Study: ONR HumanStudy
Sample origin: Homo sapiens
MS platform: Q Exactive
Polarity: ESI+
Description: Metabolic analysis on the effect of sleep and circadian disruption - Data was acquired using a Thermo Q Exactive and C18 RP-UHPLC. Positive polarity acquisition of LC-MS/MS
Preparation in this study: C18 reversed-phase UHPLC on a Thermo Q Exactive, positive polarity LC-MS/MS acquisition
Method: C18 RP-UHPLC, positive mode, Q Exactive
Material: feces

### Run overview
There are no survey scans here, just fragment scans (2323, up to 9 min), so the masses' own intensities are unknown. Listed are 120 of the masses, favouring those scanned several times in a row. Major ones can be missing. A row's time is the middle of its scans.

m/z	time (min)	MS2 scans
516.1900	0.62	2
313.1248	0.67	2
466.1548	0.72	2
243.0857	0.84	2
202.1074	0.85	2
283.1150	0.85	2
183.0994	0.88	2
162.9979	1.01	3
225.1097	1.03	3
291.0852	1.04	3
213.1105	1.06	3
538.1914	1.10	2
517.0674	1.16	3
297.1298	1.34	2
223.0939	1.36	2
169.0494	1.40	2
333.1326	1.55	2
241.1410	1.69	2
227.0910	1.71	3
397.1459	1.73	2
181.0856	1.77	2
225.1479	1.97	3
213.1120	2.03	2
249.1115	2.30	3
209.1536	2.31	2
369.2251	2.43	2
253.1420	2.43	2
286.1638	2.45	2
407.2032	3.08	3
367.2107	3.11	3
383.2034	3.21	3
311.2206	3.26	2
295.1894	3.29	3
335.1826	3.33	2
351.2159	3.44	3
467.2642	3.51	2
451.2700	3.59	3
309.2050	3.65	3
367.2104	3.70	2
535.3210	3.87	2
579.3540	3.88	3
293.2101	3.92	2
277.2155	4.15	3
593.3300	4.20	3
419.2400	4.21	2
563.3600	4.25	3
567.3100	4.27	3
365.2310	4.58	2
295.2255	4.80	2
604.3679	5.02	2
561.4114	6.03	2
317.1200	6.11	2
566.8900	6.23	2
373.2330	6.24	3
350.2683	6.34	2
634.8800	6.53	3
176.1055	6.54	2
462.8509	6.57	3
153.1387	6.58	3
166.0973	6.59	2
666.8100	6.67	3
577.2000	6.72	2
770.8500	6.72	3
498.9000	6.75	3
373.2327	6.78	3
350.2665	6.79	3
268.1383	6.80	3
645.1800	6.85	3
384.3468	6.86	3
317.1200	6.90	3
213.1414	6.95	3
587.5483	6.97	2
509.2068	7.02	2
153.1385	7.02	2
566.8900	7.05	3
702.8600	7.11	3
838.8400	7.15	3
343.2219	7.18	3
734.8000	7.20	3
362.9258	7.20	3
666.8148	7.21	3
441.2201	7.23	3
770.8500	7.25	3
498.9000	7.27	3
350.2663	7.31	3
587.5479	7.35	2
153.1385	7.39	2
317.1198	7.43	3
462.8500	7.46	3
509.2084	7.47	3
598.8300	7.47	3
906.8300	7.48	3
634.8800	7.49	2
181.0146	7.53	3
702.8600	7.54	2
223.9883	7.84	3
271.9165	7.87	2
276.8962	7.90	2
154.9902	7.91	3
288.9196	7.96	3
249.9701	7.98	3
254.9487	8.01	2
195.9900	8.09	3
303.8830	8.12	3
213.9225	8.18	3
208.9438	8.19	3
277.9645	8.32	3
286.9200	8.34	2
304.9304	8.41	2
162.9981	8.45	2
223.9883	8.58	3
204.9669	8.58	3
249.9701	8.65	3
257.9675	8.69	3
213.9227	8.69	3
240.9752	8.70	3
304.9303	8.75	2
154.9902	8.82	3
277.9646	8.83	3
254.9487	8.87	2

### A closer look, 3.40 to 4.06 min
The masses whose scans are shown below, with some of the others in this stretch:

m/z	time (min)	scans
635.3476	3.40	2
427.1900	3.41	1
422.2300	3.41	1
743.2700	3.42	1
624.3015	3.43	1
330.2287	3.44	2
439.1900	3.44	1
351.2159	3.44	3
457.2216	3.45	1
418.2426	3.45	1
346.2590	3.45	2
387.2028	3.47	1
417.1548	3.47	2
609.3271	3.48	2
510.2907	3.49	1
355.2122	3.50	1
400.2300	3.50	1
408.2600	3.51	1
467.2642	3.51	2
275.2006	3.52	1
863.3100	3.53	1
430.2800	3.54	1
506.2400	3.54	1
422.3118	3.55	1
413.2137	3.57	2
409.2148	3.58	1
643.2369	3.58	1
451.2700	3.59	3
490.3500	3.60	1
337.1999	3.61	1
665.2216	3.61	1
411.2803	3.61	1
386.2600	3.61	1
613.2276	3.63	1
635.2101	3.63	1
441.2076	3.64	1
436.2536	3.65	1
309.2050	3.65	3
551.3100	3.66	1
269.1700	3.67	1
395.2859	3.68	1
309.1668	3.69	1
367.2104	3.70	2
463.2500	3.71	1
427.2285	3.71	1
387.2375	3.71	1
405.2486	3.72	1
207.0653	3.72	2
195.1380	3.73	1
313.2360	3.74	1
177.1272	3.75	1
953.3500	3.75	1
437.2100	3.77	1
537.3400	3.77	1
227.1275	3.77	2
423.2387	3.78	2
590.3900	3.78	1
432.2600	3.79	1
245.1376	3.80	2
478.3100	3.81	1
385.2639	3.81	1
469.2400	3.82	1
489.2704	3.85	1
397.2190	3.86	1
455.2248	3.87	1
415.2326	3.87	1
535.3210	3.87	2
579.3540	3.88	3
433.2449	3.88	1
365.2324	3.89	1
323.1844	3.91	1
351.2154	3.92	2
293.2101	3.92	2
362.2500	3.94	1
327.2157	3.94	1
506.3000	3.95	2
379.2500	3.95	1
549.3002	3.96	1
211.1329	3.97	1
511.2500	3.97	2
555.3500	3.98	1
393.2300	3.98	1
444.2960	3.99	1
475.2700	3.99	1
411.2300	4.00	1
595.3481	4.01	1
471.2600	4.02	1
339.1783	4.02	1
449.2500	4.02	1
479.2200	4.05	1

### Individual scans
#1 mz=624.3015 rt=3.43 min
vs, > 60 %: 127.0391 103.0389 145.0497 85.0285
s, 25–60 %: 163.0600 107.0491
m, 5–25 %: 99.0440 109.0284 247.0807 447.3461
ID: Likely formula C31H42O12 ([M+NH4]+, ion C31H46NO12+). Likely class: Saccharolipids.
Ranked candidates for C31H42O12 [M+NH4]+:
- CC(O)(CC(=O)O)CC(=O)OCC1OC(OC(CCCCc2ccc(O)cc2)CCc2ccc(O)cc2)C(O)C(O)C1O (in silico): 15%
- not listed: 85%
Annotated peaks:
- 247.0807 C10H15O7+
- 163.0600 C6H11O5+
- 145.0497 C6H9O4+
- 127.0391 C6H7O3+
- 109.0284 C6H5O2+
- 107.0491 C7H7O+
- 103.0389 C4H7O3+
- 99.0440 C5H7O2+
- 85.0285 C4H5O2+

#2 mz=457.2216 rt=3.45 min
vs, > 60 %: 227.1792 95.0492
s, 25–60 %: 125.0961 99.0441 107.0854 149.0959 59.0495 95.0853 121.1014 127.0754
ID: The ion is C26H33O7+. This scan alone may not settle the call.
Annotated peaks:
- 227.1792 C17H23+
- 149.0959 C10H13O+
- 127.0754 C7H11O2+
- 107.0854 C8H11+
- 99.0441 C5H7O2+
- 95.0853 C7H11+
- 95.0492 C6H7O+
- 59.0495 C3H7O+

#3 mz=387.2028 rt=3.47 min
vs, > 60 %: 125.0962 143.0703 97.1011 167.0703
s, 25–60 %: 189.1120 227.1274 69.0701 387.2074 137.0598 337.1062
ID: Likely formula C19H30O8 ([M+H]+, ion C19H31O8+). This scan alone may not settle the call.
Annotated peaks:
- 227.1274 C12H19O4+ loss of C7H12O4
- 189.1120 C9H17O4+ loss of C10H14O4
- 167.0703 C9H11O3+
- 143.0703 C7H11O3+
- 137.0598 C8H9O2+
- 97.1011 C7H13+
- 69.0701 C5H9+

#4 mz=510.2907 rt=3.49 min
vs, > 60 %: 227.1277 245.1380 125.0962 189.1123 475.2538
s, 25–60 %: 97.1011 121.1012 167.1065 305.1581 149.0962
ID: Likely formula C23H40O11 ([M+NH4]+, ion C23H44NO11+).
Annotated peaks:
- 475.2538 C23H39O10+ loss of H2O + NH3
- 305.1581 C14H25O7+
- 245.1380 C12H21O5+
- 227.1277 C12H19O4+
- 189.1123 C9H17O4+
- 167.1065 C10H15O2+
- 149.0962 C10H13O+
- 97.1011 C7H13+

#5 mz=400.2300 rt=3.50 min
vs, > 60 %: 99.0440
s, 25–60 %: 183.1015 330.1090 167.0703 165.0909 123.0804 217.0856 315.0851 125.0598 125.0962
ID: Ion formula probably C20H34NO7+. This scan alone may not settle the call.
Annotated peaks:
- 217.0856 C13H13O3+
- 183.1015 C10H15O3+
- 167.0703 C9H11O3+
- 165.0909 C10H13O2+
- 125.0598 C7H9O2+
- 99.0440 C5H7O2+

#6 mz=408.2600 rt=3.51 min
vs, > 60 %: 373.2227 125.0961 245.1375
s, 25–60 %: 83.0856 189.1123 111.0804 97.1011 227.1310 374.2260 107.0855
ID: The ion is C19H38NO8+.
Annotated peaks:
- 373.2227 C19H33O7+ loss of H2O + NH3
- 245.1375 C12H21O5+ loss of C7H17NO3
- 189.1123 C9H17O4+
- 111.0804 C7H11O+
- 107.0855 C8H11+
- 97.1011 C7H13+
- 83.0856 C6H11+

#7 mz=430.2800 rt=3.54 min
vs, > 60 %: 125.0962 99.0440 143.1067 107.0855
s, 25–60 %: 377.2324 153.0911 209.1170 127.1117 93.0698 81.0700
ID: The ion is C22H40NO7+.
Annotated peaks:
- 377.2324 C22H33O5+ loss of 2 H2O + NH3
- 209.1170 C12H17O3+
- 153.0911 C9H13O2+
- 143.1067 C8H15O2+
- 127.1117 C8H15O+
- 107.0855 C8H11+
- 99.0440 C5H7O2+
- 93.0698 C7H9+
- 81.0700 C6H9+

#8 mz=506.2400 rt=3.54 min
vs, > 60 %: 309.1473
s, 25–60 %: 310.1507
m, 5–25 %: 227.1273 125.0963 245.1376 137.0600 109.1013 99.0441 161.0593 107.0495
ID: Likely formula C26H32O9 ([M+NH4]+, ion C26H36NO9+).
Annotated peaks:
- 309.1473 C20H21O3+ loss of C6H15NO6
- 245.1376 C12H21O5+
- 227.1273 C12H19O4+
- 161.0593 C10H9O2+
- 137.0600 C8H9O2+
- 109.1013 C8H13+
- 107.0495 C7H7O+
- 99.0441 C5H7O2+

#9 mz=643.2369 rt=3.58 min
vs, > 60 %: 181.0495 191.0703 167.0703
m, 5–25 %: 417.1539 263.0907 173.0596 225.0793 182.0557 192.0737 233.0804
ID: Putatively HDPP-syringaresinol (C33H38O13, [M+H]+): COc1cc(C(=O)C(CO)Oc2c(OC)cc(C3OCC4C(c5cc(OC)c(O)c(OC)c5)OCC34)cc2OC)cc(OC)c1O.
Annotated peaks:
- 417.1539 C22H25O8+
- 263.0907 C14H15O5+
- 233.0804 C13H13O4+
- 191.0703 C11H11O3+
- 181.0495 C9H9O4+
- 173.0596 C11H9O2+
- 167.0703 C9H11O3+

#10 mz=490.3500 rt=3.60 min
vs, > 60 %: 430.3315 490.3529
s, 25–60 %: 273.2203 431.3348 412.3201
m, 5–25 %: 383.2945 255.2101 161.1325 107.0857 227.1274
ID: Likely formula C29H47NO5 ([M+H]+, ion C29H48NO5+). Likely class: Steroids and steroid derivatives. This scan alone may not settle the call.
Annotated peaks:
- 490.3529 precursor
- 430.3315 C27H44NO3+ loss of C2H4O2
- 412.3201 C27H42NO2+ loss of C2H6O3
- 383.2945 C26H39O2+ loss of C3H9NO3
- 273.2203 C19H29O+
- 255.2101 C19H27+
- 227.1274 C12H19O4+
- 161.1325 C12H17+
- 107.0857 C8H11+

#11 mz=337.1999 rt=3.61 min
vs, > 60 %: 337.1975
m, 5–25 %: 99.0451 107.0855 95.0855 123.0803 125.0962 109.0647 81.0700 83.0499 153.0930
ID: Ion formula probably C19H29O5+. Another ion of the same compound would help confirm this.
Annotated peaks:
- 337.1975 precursor
- 109.0647 C7H9O+
- 107.0855 C8H11+
- 99.0451 C5H7O2+
- 95.0855 C7H11+
- 83.0499 C5H7O+
- 81.0700 C6H9+

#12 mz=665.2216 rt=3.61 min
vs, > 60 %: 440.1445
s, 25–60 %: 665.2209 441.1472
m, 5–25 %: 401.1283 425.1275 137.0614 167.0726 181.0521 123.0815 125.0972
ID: Elutes with scan 9, and together they fit one molecule, C33H38O13, as [M+H]+ there and [M+Na]+ here. That would make the ion C33H38NaO13+.

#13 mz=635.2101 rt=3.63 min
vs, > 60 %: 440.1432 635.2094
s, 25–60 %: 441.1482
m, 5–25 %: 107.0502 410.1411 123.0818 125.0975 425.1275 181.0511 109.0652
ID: Likely formula C32H36O12 ([M+Na]+, ion C32H36NaO12+). Likely class: Furanoid lignans. This scan alone may not settle the call.
Ranked candidates for C32H36O12 [M+Na]+:
- COc1cc(C(=O)C(CO)Oc2c(OC)cc(C3OCC4C(c5cc(OC)c(O)c(OC)c5)OCC34)cc2OC)ccc1O (in silico): 14%
- not listed: 86%
Annotated peaks:
- 635.2094 precursor
- 181.0511 C9H9O4+
- 109.0652 C7H9O+
- 107.0502 C7H7O+

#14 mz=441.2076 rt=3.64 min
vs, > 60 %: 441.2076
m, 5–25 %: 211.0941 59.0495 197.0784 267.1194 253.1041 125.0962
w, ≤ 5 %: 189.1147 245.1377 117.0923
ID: Likely formula C20H34O9 ([M+Na]+, ion C20H34NaO9+).
Annotated peaks:
- 441.2076 precursor
- 267.1194 C12H20NaO5+ loss of C8H14O4
- 253.1041 C11H18NaO5+ loss of C9H16O4
- 211.0941 C9H16NaO4+
- 197.0784 C8H14NaO4+
- 117.0923 C6H13O2+
- 59.0495 C3H7O+

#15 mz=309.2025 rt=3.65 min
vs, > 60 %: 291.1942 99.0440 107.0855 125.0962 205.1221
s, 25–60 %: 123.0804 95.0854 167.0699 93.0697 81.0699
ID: Ion formula probably C18H29O4+.
Annotated peaks:
- 291.1942 C18H27O3+ loss of H2O
- 205.1221 C13H17O2+ loss of C5H12O2
- 167.0699 C9H11O3+ loss of C9H18O
- 107.0855 C8H11+
- 99.0440 C5H7O2+
- 95.0854 C7H11+
- 93.0697 C7H9+
- 81.0699 C6H9+

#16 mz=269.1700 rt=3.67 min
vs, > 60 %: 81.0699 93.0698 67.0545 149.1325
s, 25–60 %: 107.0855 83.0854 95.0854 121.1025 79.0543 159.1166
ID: Small ions: 149.1325 C11H17+, 107.0855 C8H11+, 95.0854 C7H11+, 93.0698 C7H9+, 83.0854 C6H11+, 81.0699 C6H9+, 79.0543 C6H7+, 67.0545 C5H7+. No confident formula. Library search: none.

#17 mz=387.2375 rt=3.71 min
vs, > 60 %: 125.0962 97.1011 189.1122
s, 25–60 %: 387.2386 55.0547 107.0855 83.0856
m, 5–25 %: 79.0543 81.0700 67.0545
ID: The ion is C20H35O7+.
Annotated peaks:
- 387.2386 precursor
- 189.1122 C9H17O4+ loss of C11H18O3
- 107.0855 C8H11+
- 97.1011 C7H13+
- 83.0856 C6H11+
- 81.0700 C6H9+
- 79.0543 C6H7+
- 67.0545 C5H7+
- 55.0547 C4H7+

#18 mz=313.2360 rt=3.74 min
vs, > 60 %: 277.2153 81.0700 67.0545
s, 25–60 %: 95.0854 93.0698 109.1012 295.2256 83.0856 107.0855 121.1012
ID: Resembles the [M+H-H2O]+ spectrum of FA 18:2;O3 (m/z 311.2217); the precursor differs by +H2. That gives C18H33O4+. Likely change: two more hydrogens (a reduced form). The link is tentative.
Annotated peaks:
- 295.2256 C18H31O3+ loss of H2O
- 277.2153 C18H29O2+ loss of 2 H2O
- 109.1012 C8H13+
- 107.0855 C8H11+
- 95.0854 C7H11+
- 93.0698 C7H9+
- 83.0856 C6H11+
- 81.0700 C6H9+
- 67.0545 C5H7+

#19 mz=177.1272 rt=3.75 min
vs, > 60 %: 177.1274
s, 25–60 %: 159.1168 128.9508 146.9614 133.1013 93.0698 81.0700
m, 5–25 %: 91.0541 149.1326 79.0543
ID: The ion is C12H17O+.
Annotated peaks:
- 177.1274 precursor
- 159.1168 C12H15+ loss of H2O
- 149.1326 C11H17+ loss of CO
- 133.1013 C10H13+ loss of C2H4O
- 93.0698 C7H9+ loss of C5H8O
- 91.0541 C7H7+ loss of C5H10O
- 81.0700 C6H9+ loss of C6H8O
- 79.0543 C6H7+ loss of C6H10O

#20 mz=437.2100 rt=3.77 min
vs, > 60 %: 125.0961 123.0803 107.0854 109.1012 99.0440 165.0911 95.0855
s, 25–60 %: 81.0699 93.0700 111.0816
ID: Likely formula C21H34O8 ([M+Na]+, ion C21H34NaO8+). Another ion of the same compound would help confirm this.
Annotated peaks:
- 165.0911 C10H13O2+
- 111.0816 C7H11O+
- 109.1012 C8H13+
- 107.0854 C8H11+
- 99.0440 C5H7O2+
- 95.0855 C7H11+
- 93.0700 C7H9+
- 81.0699 C6H9+

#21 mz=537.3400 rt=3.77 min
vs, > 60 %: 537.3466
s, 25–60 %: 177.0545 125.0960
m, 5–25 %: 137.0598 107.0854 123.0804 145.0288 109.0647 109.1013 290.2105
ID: Small ions: 109.1013 C8H13+, 107.0854 C8H11+. Ranked ion formulas (unconfirmed): C30H49O8+, score 0.30; C28H50NaO8+, score 0.09. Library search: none.

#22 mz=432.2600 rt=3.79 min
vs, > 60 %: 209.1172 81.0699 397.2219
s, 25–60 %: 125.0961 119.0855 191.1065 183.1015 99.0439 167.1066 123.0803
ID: The ion is C21H38NO8+.
Annotated peaks:
- 397.2219 C21H33O7+ loss of H2O + NH3
- 209.1172 C12H17O3+
- 191.1065 C12H15O2+
- 183.1015 C10H15O3+
- 167.1066 C10H15O2+
- 119.0855 C9H11+
- 99.0439 C5H7O2+
- 81.0699 C6H9+

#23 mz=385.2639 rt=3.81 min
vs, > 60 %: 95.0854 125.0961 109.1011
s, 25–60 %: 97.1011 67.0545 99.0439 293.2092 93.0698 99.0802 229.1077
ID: Small ions: 109.1011 C8H13+, 97.1011 C7H13+, 95.0854 C7H11+, 93.0698 C7H9+, 67.0545 C5H7+. No confident formula. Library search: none.

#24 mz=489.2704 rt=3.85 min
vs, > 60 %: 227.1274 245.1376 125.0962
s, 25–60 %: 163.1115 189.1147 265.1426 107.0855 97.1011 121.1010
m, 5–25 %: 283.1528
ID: The ion is C24H41O10+.
Annotated peaks:
- 283.1528 C15H23O5+
- 265.1426 C15H21O4+
- 245.1376 C12H21O5+
- 227.1274 C12H19O4+
- 163.1115 C11H15O+
- 107.0855 C8H11+
- 97.1011 C7H13+

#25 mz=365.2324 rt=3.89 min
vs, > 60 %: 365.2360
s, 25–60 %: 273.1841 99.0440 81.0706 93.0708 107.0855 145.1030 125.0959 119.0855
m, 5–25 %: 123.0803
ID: Small ions: 119.0855 C9H11+, 107.0855 C8H11+, 93.0708 C7H9+, 81.0706 C6H9+. Ranked ion formulas (unconfirmed): C21H33O5+, score 0.41. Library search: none.

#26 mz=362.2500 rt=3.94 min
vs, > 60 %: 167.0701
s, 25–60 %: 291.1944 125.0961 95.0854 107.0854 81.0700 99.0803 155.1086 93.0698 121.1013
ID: The ion is C18H36NO6+.
Annotated peaks:
- 291.1944 C18H27O3+
- 167.0701 C9H11O3+
- 107.0854 C8H11+
- 99.0803 C6H11O+
- 95.0854 C7H11+
- 93.0698 C7H9+
- 81.0700 C6H9+

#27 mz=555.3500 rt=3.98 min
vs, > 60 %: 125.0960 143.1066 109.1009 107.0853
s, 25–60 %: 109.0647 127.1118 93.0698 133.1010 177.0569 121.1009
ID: Small ions: 93.0698 C7H9+. Ranked ion formulas (unconfirmed): C30H51O9+, score 0.23. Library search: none. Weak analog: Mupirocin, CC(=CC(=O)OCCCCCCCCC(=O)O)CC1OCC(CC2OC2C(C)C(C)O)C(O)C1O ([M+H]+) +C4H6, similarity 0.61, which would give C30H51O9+.

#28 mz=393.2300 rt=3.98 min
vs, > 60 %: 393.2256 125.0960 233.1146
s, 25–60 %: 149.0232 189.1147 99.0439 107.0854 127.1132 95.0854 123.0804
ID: Small ions: 127.1132 C8H15O+, 107.0854 C8H11+. No confident formula. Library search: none.

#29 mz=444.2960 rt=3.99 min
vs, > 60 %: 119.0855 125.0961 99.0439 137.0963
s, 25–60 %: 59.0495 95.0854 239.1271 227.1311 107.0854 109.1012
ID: Ion formula probably C23H42NO7+. Another ion of the same compound would help confirm this.
Annotated peaks:
- 239.1271 C13H19O4+
- 137.0963 C9H13O+
- 119.0855 C9H11+
- 109.1012 C8H13+
- 107.0854 C8H11+
- 99.0439 C5H7O2+
- 95.0854 C7H11+
- 59.0495 C3H7O+

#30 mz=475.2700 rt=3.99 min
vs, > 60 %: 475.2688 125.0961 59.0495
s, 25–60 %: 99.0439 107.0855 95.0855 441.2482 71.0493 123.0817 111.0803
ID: Small ions: 107.0855 C8H11+, 95.0855 C7H11+, 59.0495 C3H7O+. No confident formula. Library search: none.

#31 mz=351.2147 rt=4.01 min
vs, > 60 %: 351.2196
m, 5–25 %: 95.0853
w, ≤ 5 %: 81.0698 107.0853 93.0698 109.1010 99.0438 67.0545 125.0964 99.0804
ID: Precursor ion composition C20H31O5+; no structure assigned.
Annotated peaks:
- 351.2196 precursor
- 109.1010 C8H13+
- 107.0853 C8H11+
- 99.0804 C6H11O+
- 99.0438 C5H7O2+
- 95.0853 C7H11+
- 93.0698 C7H9+
- 81.0698 C6H9+
- 67.0545 C5H7+

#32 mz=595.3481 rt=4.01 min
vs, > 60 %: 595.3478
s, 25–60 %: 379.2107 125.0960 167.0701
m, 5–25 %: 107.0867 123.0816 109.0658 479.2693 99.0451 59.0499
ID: Small ions: 109.0658 C7H9O+, 107.0867 C8H11+, 99.0451 C5H7O2+, 59.0499 C3H7O+. No confident formula. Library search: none.

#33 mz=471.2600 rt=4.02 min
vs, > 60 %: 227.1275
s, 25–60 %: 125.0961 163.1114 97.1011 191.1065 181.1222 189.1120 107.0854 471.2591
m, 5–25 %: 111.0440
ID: Ion formula probably C24H39O9+.
Annotated peaks:
- 471.2591 precursor
- 227.1275 C12H19O4+
- 191.1065 C12H15O2+
- 189.1120 C9H17O4+
- 181.1222 C11H17O2+
- 163.1114 C11H15O+
- 111.0440 C6H7O2+
- 107.0854 C8H11+
- 97.1011 C7H13+

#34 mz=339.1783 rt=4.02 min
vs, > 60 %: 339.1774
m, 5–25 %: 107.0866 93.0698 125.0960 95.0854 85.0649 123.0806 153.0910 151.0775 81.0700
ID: Ion formula probably C16H28NaO6+. Another ion of the same compound would help confirm this.
Annotated peaks:
- 339.1774 precursor
- 153.0910 C9H13O2+ loss of C7H15NaO4
- 107.0866 C8H11+
- 95.0854 C7H11+
- 93.0698 C7H9+
- 85.0649 C5H9O+
- 81.0700 C6H9+

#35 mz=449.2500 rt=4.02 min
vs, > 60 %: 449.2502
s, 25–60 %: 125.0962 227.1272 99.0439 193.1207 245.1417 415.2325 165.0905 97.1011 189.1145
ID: Likely formula C23H38O7 ([M+Na]+, ion C23H38NaO7+). This scan alone may not settle the call.
Annotated peaks:
- 449.2502 precursor
- 165.0905 C10H13O2+
- 99.0439 C5H7O2+
- 97.1011 C7H13+

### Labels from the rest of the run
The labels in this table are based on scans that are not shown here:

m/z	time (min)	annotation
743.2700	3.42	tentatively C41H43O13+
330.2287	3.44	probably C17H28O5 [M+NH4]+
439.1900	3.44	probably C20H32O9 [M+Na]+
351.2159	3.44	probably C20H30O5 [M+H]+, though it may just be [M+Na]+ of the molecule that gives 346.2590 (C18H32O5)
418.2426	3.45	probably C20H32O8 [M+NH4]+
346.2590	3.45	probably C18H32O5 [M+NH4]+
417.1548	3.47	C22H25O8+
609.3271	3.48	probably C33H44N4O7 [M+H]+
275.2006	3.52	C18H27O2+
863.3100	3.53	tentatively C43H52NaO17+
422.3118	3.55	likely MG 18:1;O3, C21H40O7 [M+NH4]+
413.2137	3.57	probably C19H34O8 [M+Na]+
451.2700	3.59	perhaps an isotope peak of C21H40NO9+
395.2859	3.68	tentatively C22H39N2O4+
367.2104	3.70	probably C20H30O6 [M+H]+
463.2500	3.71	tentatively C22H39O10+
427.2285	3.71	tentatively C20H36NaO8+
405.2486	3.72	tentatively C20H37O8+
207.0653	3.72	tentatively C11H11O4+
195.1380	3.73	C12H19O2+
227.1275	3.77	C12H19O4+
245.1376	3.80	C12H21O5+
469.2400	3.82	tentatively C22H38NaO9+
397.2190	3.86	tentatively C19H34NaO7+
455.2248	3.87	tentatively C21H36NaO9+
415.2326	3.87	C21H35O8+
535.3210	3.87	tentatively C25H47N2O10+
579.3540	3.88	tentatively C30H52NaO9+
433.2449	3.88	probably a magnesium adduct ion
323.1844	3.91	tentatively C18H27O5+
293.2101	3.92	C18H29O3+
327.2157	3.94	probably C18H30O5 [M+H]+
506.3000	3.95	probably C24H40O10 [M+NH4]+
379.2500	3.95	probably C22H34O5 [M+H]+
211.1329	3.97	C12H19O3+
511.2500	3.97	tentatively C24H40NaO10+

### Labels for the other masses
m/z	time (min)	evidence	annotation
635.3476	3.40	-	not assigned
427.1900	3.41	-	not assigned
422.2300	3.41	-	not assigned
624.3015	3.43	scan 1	probably C31H42O12 [M+NH4]+
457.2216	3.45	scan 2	probably C26H33O7+
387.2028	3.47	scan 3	probably C19H30O8 [M+H]+
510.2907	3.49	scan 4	probably C23H40O11 [M+NH4]+
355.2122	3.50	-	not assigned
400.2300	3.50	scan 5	tentatively C20H34NO7+
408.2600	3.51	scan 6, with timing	probably [M+NH4]+ of the molecule that gives 413.2137 (C19H34O8)
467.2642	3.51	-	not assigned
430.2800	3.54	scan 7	C22H40NO7+
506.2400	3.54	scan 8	probably C26H32O9 [M+NH4]+
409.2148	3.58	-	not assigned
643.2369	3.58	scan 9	putatively HDPP-syringaresinol, C33H38O13 [M+H]+
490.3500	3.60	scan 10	probably C29H47NO5 [M+H]+
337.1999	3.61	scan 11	tentatively C19H29O5+
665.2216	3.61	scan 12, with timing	probably [M+Na]+ of the molecule that gives 643.2369 (putatively HDPP-syringaresinol)
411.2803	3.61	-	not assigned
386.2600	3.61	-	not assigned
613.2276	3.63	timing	probably [M+H]+ of the molecule that gives 635.2101 (C32H36O12)
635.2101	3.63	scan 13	probably C32H36O12 [M+Na]+
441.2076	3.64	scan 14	probably C20H34O9 [M+Na]+
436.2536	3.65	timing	probably [M+NH4]+ of the molecule that gives 441.2076 (C20H34O9)
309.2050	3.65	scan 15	tentatively C18H29O4+
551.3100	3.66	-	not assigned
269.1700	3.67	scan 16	not assigned
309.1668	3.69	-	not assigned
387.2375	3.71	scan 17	C20H35O7+
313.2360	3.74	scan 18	C18H33O4+
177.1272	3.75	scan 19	C12H17O+
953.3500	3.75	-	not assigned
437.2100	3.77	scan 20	probably C21H34O8 [M+Na]+
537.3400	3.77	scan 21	not assigned
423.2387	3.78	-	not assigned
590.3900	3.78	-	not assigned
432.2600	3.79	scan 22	C21H38NO8+
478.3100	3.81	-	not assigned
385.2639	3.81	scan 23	not assigned
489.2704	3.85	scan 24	C24H41O10+
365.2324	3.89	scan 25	not assigned
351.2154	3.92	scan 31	C20H31O5+
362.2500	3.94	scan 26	C18H36NO6+
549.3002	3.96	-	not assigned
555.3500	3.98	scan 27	not assigned
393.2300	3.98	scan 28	not assigned
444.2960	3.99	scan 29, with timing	probably [M+NH4]+ of the molecule that gives 449.2500 (C23H38O7)
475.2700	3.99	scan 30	not assigned
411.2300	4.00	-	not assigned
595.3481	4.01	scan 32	not assigned
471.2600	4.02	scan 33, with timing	probably [M+H-H2O]+ of the molecule that gives 506.3000 (C24H40O10)
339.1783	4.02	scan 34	tentatively C16H28NaO6+
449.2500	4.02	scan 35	probably C23H38O7 [M+Na]+
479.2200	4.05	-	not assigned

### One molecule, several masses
- At 3.57 min, 2 masses probably come from one molecule, C19H34O8: 413.2137 [M+Na]+ and 408.2600 [M+NH4]+.
- At 3.58 min, 2 masses probably come from one molecule, putatively HDPP-syringaresinol (C33H38O13): 643.2369 [M+H]+ and 665.2216 [M+Na]+.
- At 3.63 min, 2 masses probably come from one molecule, C32H36O12: 635.2101 [M+Na]+ and 613.2276 [M+H]+.
- At 3.64 min, 2 masses probably come from one molecule, C20H34O9: 441.2076 [M+Na]+ and 436.2536 [M+NH4]+.
- At 3.95 min, 2 masses probably come from one molecule, C24H40O10: 506.3000 [M+NH4]+ and 471.2600 [M+H-H2O]+.
- At 4.02 min, 2 masses probably come from one molecule, C23H38O7: 449.2500 [M+Na]+ and 444.2960 [M+NH4]+.